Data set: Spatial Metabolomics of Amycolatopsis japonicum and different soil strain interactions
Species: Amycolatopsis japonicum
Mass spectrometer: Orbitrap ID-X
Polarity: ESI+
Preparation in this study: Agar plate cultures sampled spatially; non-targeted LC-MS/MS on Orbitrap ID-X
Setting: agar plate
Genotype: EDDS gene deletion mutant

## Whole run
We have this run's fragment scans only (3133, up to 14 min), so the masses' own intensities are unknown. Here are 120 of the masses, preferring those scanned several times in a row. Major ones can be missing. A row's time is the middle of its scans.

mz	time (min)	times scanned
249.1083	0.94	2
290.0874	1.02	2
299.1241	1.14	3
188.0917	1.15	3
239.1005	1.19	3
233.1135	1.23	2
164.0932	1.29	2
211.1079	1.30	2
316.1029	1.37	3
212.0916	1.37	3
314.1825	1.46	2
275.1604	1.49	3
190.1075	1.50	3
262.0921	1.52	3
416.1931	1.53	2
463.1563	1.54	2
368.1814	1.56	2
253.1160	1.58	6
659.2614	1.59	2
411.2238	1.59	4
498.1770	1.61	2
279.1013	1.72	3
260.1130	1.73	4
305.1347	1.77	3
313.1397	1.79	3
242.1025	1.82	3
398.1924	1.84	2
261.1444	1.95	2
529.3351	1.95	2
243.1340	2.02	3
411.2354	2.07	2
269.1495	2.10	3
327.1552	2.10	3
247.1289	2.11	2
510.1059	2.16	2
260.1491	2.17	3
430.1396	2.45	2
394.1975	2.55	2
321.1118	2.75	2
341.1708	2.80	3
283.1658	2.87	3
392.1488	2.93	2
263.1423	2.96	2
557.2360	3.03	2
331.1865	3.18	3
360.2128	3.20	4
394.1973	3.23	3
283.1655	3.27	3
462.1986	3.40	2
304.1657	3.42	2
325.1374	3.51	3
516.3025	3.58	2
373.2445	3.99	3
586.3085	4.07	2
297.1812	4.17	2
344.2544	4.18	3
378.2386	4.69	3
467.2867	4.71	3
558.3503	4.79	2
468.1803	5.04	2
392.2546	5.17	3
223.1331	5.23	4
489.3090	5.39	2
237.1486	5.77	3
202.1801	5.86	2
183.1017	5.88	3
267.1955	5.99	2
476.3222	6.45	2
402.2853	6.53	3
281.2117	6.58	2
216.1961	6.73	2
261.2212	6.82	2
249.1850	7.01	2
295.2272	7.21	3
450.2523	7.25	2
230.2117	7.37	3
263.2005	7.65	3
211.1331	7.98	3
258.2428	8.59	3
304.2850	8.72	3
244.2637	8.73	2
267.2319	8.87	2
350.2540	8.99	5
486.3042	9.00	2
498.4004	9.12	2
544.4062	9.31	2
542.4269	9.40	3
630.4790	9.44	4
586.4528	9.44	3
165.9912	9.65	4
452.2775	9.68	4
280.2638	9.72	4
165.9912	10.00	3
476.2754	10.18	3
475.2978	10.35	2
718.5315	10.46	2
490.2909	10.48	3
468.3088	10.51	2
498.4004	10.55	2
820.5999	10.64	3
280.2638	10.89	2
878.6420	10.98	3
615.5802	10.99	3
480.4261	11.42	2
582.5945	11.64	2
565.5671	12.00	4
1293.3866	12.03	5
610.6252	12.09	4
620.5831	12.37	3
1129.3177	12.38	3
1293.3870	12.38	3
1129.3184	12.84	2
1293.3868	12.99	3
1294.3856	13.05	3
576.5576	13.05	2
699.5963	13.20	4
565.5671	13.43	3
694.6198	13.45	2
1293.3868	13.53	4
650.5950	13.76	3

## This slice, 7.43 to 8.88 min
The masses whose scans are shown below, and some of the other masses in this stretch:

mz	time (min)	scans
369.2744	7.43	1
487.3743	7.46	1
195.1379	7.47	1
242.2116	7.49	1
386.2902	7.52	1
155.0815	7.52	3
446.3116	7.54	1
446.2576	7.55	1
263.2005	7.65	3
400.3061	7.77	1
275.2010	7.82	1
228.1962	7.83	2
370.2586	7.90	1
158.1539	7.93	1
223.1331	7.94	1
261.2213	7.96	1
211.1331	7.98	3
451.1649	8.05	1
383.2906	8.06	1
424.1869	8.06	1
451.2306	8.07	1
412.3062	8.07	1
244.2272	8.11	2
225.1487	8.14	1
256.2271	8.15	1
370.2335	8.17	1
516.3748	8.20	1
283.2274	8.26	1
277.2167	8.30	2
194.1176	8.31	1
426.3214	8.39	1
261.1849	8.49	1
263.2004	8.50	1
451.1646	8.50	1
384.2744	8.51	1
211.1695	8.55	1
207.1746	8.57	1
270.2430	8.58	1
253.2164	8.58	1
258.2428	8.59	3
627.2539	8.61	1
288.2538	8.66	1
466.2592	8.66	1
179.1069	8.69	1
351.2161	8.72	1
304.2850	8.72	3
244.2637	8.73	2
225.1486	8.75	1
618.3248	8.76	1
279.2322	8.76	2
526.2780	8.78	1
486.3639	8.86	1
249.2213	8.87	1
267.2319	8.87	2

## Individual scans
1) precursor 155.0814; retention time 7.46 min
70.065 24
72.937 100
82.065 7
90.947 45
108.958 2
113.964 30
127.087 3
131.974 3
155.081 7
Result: Ion formula probably C7H11N2O2+. Some main peaks are unassigned, so the spectrum may be mixed.

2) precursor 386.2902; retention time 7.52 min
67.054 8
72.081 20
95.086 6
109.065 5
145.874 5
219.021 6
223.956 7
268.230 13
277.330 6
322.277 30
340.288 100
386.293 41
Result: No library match. No formula scored well. Small ions: 109.065 C7H9O+, 72.081 C4H10N+, 67.054 C5H7+.

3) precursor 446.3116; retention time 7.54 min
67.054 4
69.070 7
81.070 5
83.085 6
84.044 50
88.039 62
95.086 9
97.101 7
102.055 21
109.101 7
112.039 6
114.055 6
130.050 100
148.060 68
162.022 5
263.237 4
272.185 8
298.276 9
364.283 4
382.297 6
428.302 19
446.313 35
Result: C23H44NO7+; most likely C23H43NO7 as [M+H]+. No structure assigned. Class: Carboxylic acids and derivatives.
Fragment ions:
- m/z 446.313 C23H44NO7+ (precursor)
- m/z 428.302 C23H42NO6+ (loss of H2O)
- m/z 364.283 C22H38NO3+
- m/z 272.185 C14H26NO4+
- m/z 263.237 C18H31O+
- m/z 148.060 C5H10NO4+
- m/z 130.050 C5H8NO3+
- m/z 114.055 C5H8NO2+
- m/z 112.039 C5H6NO2+
- m/z 109.101 C8H13+
- m/z 102.055 C4H8NO2+
- m/z 97.101 C7H13+
- m/z 95.086 C7H11+
- m/z 88.039 C3H6NO2+
- m/z 84.044 C4H6NO+
- m/z 83.085 C6H11+
- m/z 81.070 C6H9+
- m/z 69.070 C5H9+
- m/z 67.054 C5H7+
Candidates for C23H43NO7 [M+H]+, with the chance of each:
- CCCCCCC(O)CCCCCCCCC(O)CC(=O)NC(CCC(=O)O)C(=O)O (in silico) (5%)
- CCCCCC(OC(=O)CCC(N)C(=O)O)C(O)CCCCCCCCCCC(=O)O (5%)
- none of these (90%)

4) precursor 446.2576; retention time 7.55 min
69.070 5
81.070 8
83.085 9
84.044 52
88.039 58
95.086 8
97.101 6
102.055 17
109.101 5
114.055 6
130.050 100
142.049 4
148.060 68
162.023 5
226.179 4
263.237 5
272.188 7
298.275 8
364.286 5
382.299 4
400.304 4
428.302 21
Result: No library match. Ranked ion formulas (unconfirmed): C22H40NO6S+ 0.73. Assuming C22H40NO6S+: fragments: 298.275 C18H36NO2+, 263.237 C18H31O+, 162.023 C5H8NO3S+, 148.060 C5H10NO4+, 130.050 C5H8NO3+, 114.055 C5H8NO2+, 109.101 C8H13+, 102.055 C4H8NO2+, 97.101 C7H13+, 95.086 C7H11+, 88.039 C3H6NO2+, 84.044 C4H6NO+, 83.085 C6H11+, 81.070 C6H9+, 69.070 C5H9+.

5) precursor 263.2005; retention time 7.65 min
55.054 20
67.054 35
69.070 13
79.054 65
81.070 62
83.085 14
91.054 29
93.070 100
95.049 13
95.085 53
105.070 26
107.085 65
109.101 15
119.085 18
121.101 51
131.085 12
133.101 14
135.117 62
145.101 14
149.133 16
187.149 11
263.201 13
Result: Composition C17H27O2+; not identified further.
Fragment ions:
- m/z 263.201 C17H27O2+ (precursor)
- m/z 187.149 C14H19+ (loss of C3H8O2)
- m/z 149.133 C11H17+
- m/z 145.101 C11H13+
- m/z 135.117 C10H15+
- m/z 133.101 C10H13+
- m/z 131.085 C10H11+
- m/z 121.101 C9H13+
- m/z 119.085 C9H11+
- m/z 109.101 C8H13+
- m/z 107.085 C8H11+
- m/z 105.070 C8H9+
- m/z 95.085 C7H11+
- m/z 95.049 C6H7O+
- m/z 93.070 C7H9+
- m/z 91.054 C7H7+
- m/z 83.085 C6H11+
- m/z 81.070 C6H9+
- m/z 79.054 C6H7+
- m/z 69.070 C5H9+
- m/z 67.054 C5H7+
- m/z 55.054 C4H7+

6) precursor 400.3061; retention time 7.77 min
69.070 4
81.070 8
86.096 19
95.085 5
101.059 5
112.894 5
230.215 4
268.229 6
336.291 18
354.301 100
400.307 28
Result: C22H42NO5+; most likely C22H41NO5 as [M+H]+. No structure assigned. Class: Carboxylic acids and derivatives.
Fragment ions:
- m/z 400.307 C22H42NO5+ (precursor)
- m/z 354.301 C21H40NO3+ (loss of CH2O2)
- m/z 336.291 C21H38NO2+ (loss of CH2O2 + H2O)
- m/z 101.059 C5H9O2+
- m/z 95.085 C7H11+
- m/z 86.096 C5H12N+
- m/z 81.070 C6H9+
- m/z 69.070 C5H9+
Candidates for C22H41NO5 [M+H]+, with the chance of each:
- CCC(C)C(NC(=O)CCCCCCCCCCCCCCC(=O)O)C(=O)O (in silico) (17%)
- none of these (83%)

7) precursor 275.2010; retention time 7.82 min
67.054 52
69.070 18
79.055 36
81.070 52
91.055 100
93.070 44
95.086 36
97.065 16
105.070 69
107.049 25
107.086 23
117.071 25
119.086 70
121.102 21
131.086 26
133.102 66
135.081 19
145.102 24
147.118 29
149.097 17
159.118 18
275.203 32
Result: Composition C18H27O2+; not identified further. Class: Fatty Acyls.
Fragment ions:
- m/z 275.203 C18H27O2+ (precursor)
- m/z 121.102 C9H13+
- m/z 119.086 C9H11+
- m/z 117.071 C9H9+
- m/z 107.086 C8H11+
- m/z 107.049 C7H7O+
- m/z 105.070 C8H9+
- m/z 97.065 C6H9O+
- m/z 95.086 C7H11+
- m/z 93.070 C7H9+
- m/z 91.055 C7H7+
- m/z 81.070 C6H9+
- m/z 79.055 C6H7+
- m/z 69.070 C5H9+
- m/z 67.054 C5H7+

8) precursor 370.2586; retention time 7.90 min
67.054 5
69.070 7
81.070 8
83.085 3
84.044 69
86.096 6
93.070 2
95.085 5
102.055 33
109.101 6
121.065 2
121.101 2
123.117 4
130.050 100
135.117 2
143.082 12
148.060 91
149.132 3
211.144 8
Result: C20H36NO5+; most likely C20H35NO5 as [M+H]+. No structure assigned. Class: Carboxylic acids and derivatives.
Fragment ions:
- m/z 148.060 C5H10NO4+
- m/z 130.050 C5H8NO3+
- m/z 109.101 C8H13+
- m/z 102.055 C4H8NO2+
- m/z 95.085 C7H11+
- m/z 86.096 C5H12N+
- m/z 84.044 C4H6NO+
- m/z 81.070 C6H9+
- m/z 69.070 C5H9+
- m/z 67.054 C5H7+

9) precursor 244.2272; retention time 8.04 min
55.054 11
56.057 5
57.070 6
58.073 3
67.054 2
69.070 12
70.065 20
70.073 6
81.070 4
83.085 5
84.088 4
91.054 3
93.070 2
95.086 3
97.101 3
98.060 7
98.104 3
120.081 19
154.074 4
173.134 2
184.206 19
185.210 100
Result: Ion formula probably C14H30NO2+. Some main peaks are unassigned, so the spectrum may be mixed.

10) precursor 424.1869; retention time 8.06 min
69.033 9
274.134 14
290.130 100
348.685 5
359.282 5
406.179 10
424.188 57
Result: Ion formula probably C23H26N3O5+.
Fragment ions:
- m/z 424.188 C23H26N3O5+ (precursor)
- m/z 290.130 C20H18O2+•
- m/z 274.134 C18H16N3+
- m/z 69.033 C4H5O+

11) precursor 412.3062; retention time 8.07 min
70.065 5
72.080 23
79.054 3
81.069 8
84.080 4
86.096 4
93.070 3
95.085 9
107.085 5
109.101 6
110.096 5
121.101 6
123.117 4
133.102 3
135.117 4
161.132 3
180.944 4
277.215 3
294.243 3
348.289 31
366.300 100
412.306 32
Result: C23H42NO5+; most likely C23H41NO5 as [M+H]+. No structure assigned.
Fragment ions:
- m/z 412.306 C23H42NO5+ (precursor)
- m/z 366.300 C22H40NO3+ (loss of CH2O2)
- m/z 348.289 C22H38NO2+ (loss of CH2O2 + H2O)
- m/z 135.117 C10H15+
- m/z 121.101 C9H13+
- m/z 110.096 C7H12N+
- m/z 109.101 C8H13+
- m/z 107.085 C8H11+
- m/z 95.085 C7H11+
- m/z 84.080 C5H10N+
- m/z 81.069 C6H9+
- m/z 72.080 C4H10N+
- m/z 70.065 C4H8N+

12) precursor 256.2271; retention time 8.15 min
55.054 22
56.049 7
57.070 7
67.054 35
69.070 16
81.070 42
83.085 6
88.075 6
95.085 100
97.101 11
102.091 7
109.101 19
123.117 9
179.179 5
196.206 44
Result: Composition C15H30NO2+; not identified further.
Fragment ions:
- m/z 196.206 C13H26N+ (loss of C2H4O2)
- m/z 179.179 C13H23+ (loss of C2H7NO2)
- m/z 123.117 C9H15+
- m/z 109.101 C8H13+
- m/z 97.101 C7H13+
- m/z 95.085 C7H11+
- m/z 83.085 C6H11+
- m/z 81.070 C6H9+
- m/z 69.070 C5H9+
- m/z 67.054 C5H7+
- m/z 57.070 C4H9+
- m/z 55.054 C4H7+

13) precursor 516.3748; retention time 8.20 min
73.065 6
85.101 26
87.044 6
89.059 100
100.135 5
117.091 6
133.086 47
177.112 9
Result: C24H54NO10+; most likely C24H50O10 as [M+NH4]+. No structure assigned. Class: Organooxygen compounds.
Fragment ions:
- m/z 177.112 C8H17O4+
- m/z 133.086 C6H13O3+
- m/z 117.091 C6H13O2+
- m/z 89.059 C4H9O2+
- m/z 87.044 C4H7O2+
- m/z 85.101 C6H13+
- m/z 73.065 C4H9O+
Candidates for C24H50O10 [M+NH4]+, with the chance of each:
- CCCCCCOCCOCCOCCOCCOCCOCCOCCOCCOCCO (47%)
- CCC(C)CCOCCOCCOCCOCCOCCOCCOCCOCCOCCO (in silico) (3%)
- none of these (50%)

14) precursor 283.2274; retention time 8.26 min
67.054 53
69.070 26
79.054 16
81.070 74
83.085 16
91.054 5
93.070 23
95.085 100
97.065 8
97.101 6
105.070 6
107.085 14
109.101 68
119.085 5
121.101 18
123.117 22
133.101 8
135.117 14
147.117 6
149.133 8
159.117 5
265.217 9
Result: Composition C17H31O3+; not identified further.
Fragment ions:
- m/z 265.217 C17H29O2+ (loss of H2O)
- m/z 149.133 C11H17+
- m/z 147.117 C11H15+
- m/z 135.117 C10H15+
- m/z 133.101 C10H13+
- m/z 123.117 C9H15+
- m/z 121.101 C9H13+
- m/z 119.085 C9H11+
- m/z 109.101 C8H13+
- m/z 107.085 C8H11+
- m/z 105.070 C8H9+
- m/z 97.101 C7H13+
- m/z 97.065 C6H9O+
- m/z 95.085 C7H11+
- m/z 93.070 C7H9+
- m/z 91.054 C7H7+
- m/z 83.085 C6H11+
- m/z 81.070 C6H9+
- m/z 79.054 C6H7+
- m/z 69.070 C5H9+
- m/z 67.054 C5H7+

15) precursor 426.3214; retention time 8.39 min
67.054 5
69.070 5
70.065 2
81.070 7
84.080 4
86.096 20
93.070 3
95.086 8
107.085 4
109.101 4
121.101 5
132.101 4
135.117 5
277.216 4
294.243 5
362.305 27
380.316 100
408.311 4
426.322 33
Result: C24H44NO5+; most likely C24H43NO5 as [M+H]+. No structure assigned.
Fragment ions:
- m/z 426.322 C24H44NO5+ (precursor)
- m/z 380.316 C23H42NO3+ (loss of CH2O2)
- m/z 362.305 C23H40NO2+ (loss of CH2O2 + H2O)
- m/z 294.243 C18H32NO2+
- m/z 135.117 C10H15+
- m/z 121.101 C9H13+
- m/z 107.085 C8H11+
- m/z 95.086 C7H11+
- m/z 86.096 C5H12N+
- m/z 81.070 C6H9+
- m/z 69.070 C5H9+
- m/z 67.054 C5H7+

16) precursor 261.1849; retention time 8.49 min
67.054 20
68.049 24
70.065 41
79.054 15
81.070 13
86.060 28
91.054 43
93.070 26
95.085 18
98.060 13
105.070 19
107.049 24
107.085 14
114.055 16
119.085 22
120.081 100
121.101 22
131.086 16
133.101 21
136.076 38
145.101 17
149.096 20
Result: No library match. No formula scored well. Small ions: 149.096 C10H13O+, 145.101 C11H13+, 133.101 C10H13+, 131.086 C10H11+, 121.101 C9H13+, 119.085 C9H11+, 107.085 C8H11+, 107.049 C7H7O+, 105.070 C8H9+, 95.085 C7H11+, 93.070 C7H9+, 91.054 C7H7+, 81.070 C6H9+, 79.054 C6H7+, 70.065 C4H8N+, 68.049 C4H6N+, 67.054 C5H7+. Commonly read as 91.054 (benzyl or tropylium), 70.065 (proline immonium), though other structures fit.

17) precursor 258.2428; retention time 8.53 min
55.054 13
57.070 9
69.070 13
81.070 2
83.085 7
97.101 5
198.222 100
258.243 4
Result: C15H32NO2+; most likely C15H31NO2 as [M+H]+. No structure assigned. Class: Carboxylic acids and derivatives.
Fragment ions:
- m/z 258.243 C15H32NO2+ (precursor)
- m/z 198.222 C13H28N+ (loss of C2H4O2)
- m/z 97.101 C7H13+
- m/z 83.085 C6H11+
- m/z 69.070 C5H9+
- m/z 57.070 C4H9+
- m/z 55.054 C4H7+
Candidates for C15H31NO2 [M+H]+, with the chance of each:
- 3-(dodecylamino)propanoic acid, CCCCCCCCCCCCNCCC(=O)O (51%)
- none of these (49%)

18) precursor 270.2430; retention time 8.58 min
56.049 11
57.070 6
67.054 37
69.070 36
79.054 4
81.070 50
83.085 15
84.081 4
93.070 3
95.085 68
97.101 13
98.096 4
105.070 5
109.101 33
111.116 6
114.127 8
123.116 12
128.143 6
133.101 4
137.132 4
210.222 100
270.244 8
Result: C16H32NO2+; most likely C16H31NO2 as [M+H]+. No structure assigned.
Fragment ions:
- m/z 270.244 C16H32NO2+ (precursor)
- m/z 210.222 C14H28N+ (loss of C2H4O2)
- m/z 133.101 C10H13+
- m/z 128.143 C8H18N+
- m/z 123.116 C9H15+
- m/z 114.127 C7H16N+
- m/z 111.116 C8H15+
- m/z 109.101 C8H13+
- m/z 105.070 C8H9+
- m/z 97.101 C7H13+
- m/z 95.085 C7H11+
- m/z 83.085 C6H11+
- m/z 81.070 C6H9+
- m/z 79.054 C6H7+
- m/z 69.070 C5H9+
- m/z 67.054 C5H7+
- m/z 57.070 C4H9+
- m/z 56.049 C3H6N+

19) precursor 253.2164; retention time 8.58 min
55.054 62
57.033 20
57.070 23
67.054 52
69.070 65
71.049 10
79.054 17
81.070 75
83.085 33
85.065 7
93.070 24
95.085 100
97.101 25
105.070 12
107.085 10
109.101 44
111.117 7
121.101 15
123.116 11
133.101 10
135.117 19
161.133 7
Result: Composition C16H29O2+; not identified further. Class: Fatty Acyls.
Fragment ions:
- m/z 135.117 C10H15+
- m/z 133.101 C10H13+
- m/z 123.116 C9H15+
- m/z 121.101 C9H13+
- m/z 111.117 C8H15+
- m/z 109.101 C8H13+
- m/z 107.085 C8H11+
- m/z 105.070 C8H9+
- m/z 97.101 C7H13+
- m/z 95.085 C7H11+
- m/z 93.070 C7H9+
- m/z 85.065 C5H9O+
- m/z 83.085 C6H11+
- m/z 81.070 C6H9+
- m/z 79.054 C6H7+
- m/z 71.049 C4H7O+
- m/z 69.070 C5H9+
- m/z 67.054 C5H7+
- m/z 57.070 C4H9+
- m/z 57.033 C3H5O+
- m/z 55.054 C4H7+

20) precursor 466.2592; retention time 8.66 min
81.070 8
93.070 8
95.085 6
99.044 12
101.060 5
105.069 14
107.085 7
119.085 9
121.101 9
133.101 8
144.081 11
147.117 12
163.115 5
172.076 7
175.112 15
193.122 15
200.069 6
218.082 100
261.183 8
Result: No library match. Ranked ion formulas (unconfirmed): C28H36NO5+ 0.88. The first would be C28H35NO5 as [M+H]+. Assuming C28H36NO5+: peaks explained: 218.082 C12H12NO3+, 193.122 C12H17O2+, 175.112 C12H15O+, 172.076 C11H10NO+, 147.117 C11H15+, 144.081 C10H10N+, 133.101 C10H13+, 121.101 C9H13+, 119.085 C9H11+, 107.085 C8H11+, 105.069 C8H9+, 101.060 C5H9O2+, 99.044 C5H7O2+, 95.085 C7H11+, 93.070 C7H9+, 81.070 C6H9+.

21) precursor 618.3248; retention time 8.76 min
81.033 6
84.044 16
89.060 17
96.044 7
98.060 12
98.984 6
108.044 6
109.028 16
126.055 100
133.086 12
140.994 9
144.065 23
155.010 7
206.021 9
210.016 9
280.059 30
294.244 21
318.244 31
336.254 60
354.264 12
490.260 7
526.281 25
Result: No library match. No formula scored well. Small ions: 144.065 C6H10NO3+, 133.086 C6H13O3+, 126.055 C6H8NO2+, 109.028 C6H5O2+, 108.044 C6H6NO+, 98.060 C5H8NO+, 96.044 C5H6NO+, 89.060 C4H9O2+, 84.044 C4H6NO+, 81.033 C5H5O+. Commonly read as 89.060 (polyethylene glycol unit), 84.044 (glutamate or glutamine fragment), though other structures fit.

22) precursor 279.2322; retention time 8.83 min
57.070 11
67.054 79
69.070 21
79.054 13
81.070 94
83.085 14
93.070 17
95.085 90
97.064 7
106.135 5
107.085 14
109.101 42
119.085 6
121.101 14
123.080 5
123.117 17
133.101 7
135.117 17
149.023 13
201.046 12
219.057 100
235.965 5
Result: Composition C18H31O2+; not identified further.
Fragment ions:
- m/z 135.117 C10H15+
- m/z 133.101 C10H13+
- m/z 123.117 C9H15+
- m/z 123.080 C8H11O+
- m/z 121.101 C9H13+
- m/z 119.085 C9H11+
- m/z 109.101 C8H13+
- m/z 107.085 C8H11+
- m/z 97.064 C6H9O+
- m/z 95.085 C7H11+
- m/z 93.070 C7H9+
- m/z 83.085 C6H11+
- m/z 81.070 C6H9+
- m/z 79.054 C6H7+
- m/z 69.070 C5H9+
- m/z 67.054 C5H7+
- m/z 57.070 C4H9+

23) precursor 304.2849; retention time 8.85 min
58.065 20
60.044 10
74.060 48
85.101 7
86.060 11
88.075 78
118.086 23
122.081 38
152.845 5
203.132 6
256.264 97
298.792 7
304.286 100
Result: Tentatively N,N-bis(2-hydroxyethyl)tridecan-1-amine oxide, CCCCCCCCCCCCC[N+]([O-])(CCO)CCO or a related isomer (C17H37NO3, [M+H]+). Class: Organonitrogen compounds.
Fragment ions:
- m/z 304.286 C17H38NO3+ (precursor)
- m/z 256.264 C16H34NO+ (loss of CH4O2)
- m/z 122.081 C4H12NO3+
- m/z 118.086 C5H12NO2+
- m/z 88.075 C4H10NO+
- m/z 86.060 C4H8NO+
- m/z 85.101 C6H13+
- m/z 74.060 C3H8NO+
- m/z 60.044 C2H6NO+
- m/z 58.065 C3H8N+

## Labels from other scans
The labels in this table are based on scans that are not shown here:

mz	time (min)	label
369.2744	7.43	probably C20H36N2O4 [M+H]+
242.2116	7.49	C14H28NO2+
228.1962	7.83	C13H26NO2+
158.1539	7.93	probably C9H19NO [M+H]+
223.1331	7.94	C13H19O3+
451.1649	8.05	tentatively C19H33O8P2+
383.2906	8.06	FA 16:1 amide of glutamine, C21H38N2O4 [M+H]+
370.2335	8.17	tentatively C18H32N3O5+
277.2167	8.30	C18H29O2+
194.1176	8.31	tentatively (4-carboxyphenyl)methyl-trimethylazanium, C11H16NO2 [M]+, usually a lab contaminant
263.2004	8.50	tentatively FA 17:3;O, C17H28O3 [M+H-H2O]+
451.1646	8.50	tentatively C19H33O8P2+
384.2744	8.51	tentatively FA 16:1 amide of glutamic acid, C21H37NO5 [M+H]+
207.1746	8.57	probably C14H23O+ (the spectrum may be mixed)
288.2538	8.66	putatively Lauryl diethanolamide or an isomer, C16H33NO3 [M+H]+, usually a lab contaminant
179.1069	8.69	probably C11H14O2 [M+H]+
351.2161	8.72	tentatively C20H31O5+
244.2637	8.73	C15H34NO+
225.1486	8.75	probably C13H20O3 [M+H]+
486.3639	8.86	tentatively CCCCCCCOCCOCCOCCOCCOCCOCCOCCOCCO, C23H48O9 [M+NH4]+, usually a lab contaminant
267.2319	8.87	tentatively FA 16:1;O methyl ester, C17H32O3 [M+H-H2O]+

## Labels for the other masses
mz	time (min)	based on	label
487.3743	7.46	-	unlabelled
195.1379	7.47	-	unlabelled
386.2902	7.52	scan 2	unlabelled
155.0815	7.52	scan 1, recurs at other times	tentatively C7H11N2O2+ (the spectrum may be mixed) (perhaps background, or a peak's tail)
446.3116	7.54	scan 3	probably C23H43NO7 [M+H]+
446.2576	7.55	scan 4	unlabelled
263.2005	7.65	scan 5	C17H27O2+
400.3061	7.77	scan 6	probably C22H41NO5 [M+H]+
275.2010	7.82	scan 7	C18H27O2+
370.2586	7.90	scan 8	probably C20H35NO5 [M+H]+
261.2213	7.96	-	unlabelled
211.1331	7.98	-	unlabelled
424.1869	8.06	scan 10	tentatively C23H26N3O5+
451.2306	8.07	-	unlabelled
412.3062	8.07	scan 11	probably C23H41NO5 [M+H]+
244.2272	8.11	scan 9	tentatively C14H30NO2+ (the spectrum may be mixed)
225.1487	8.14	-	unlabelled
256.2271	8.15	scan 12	C15H30NO2+
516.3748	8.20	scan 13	probably C24H50O10 [M+NH4]+
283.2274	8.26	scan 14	C17H31O3+
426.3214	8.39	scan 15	probably C24H43NO5 [M+H]+
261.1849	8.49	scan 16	unlabelled
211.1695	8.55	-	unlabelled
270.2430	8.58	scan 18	probably C16H31NO2 [M+H]+
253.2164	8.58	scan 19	C16H29O2+
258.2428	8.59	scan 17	probably C15H31NO2 [M+H]+
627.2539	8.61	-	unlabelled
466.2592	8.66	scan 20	unlabelled
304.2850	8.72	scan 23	tentatively N,N-bis(2-hydroxyethyl)tridecan-1-amine oxide or an isomer, C17H37NO3 [M+H]+, usually a lab contaminant
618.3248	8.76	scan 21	unlabelled
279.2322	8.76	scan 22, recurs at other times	C18H31O2+ (perhaps background, or a peak's tail)
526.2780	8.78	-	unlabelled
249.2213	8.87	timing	probably [M+H-2H2O]+ of the molecule that gives 267.2319 (tentatively FA 16:1;O methyl ester)

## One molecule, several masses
- At 8.87 min, 2 masses probably come from one molecule, tentatively FA 16:1;O methyl ester (C17H32O3): 267.2319 [M+H-H2O]+ and 249.2213 [M+H-2H2O]+.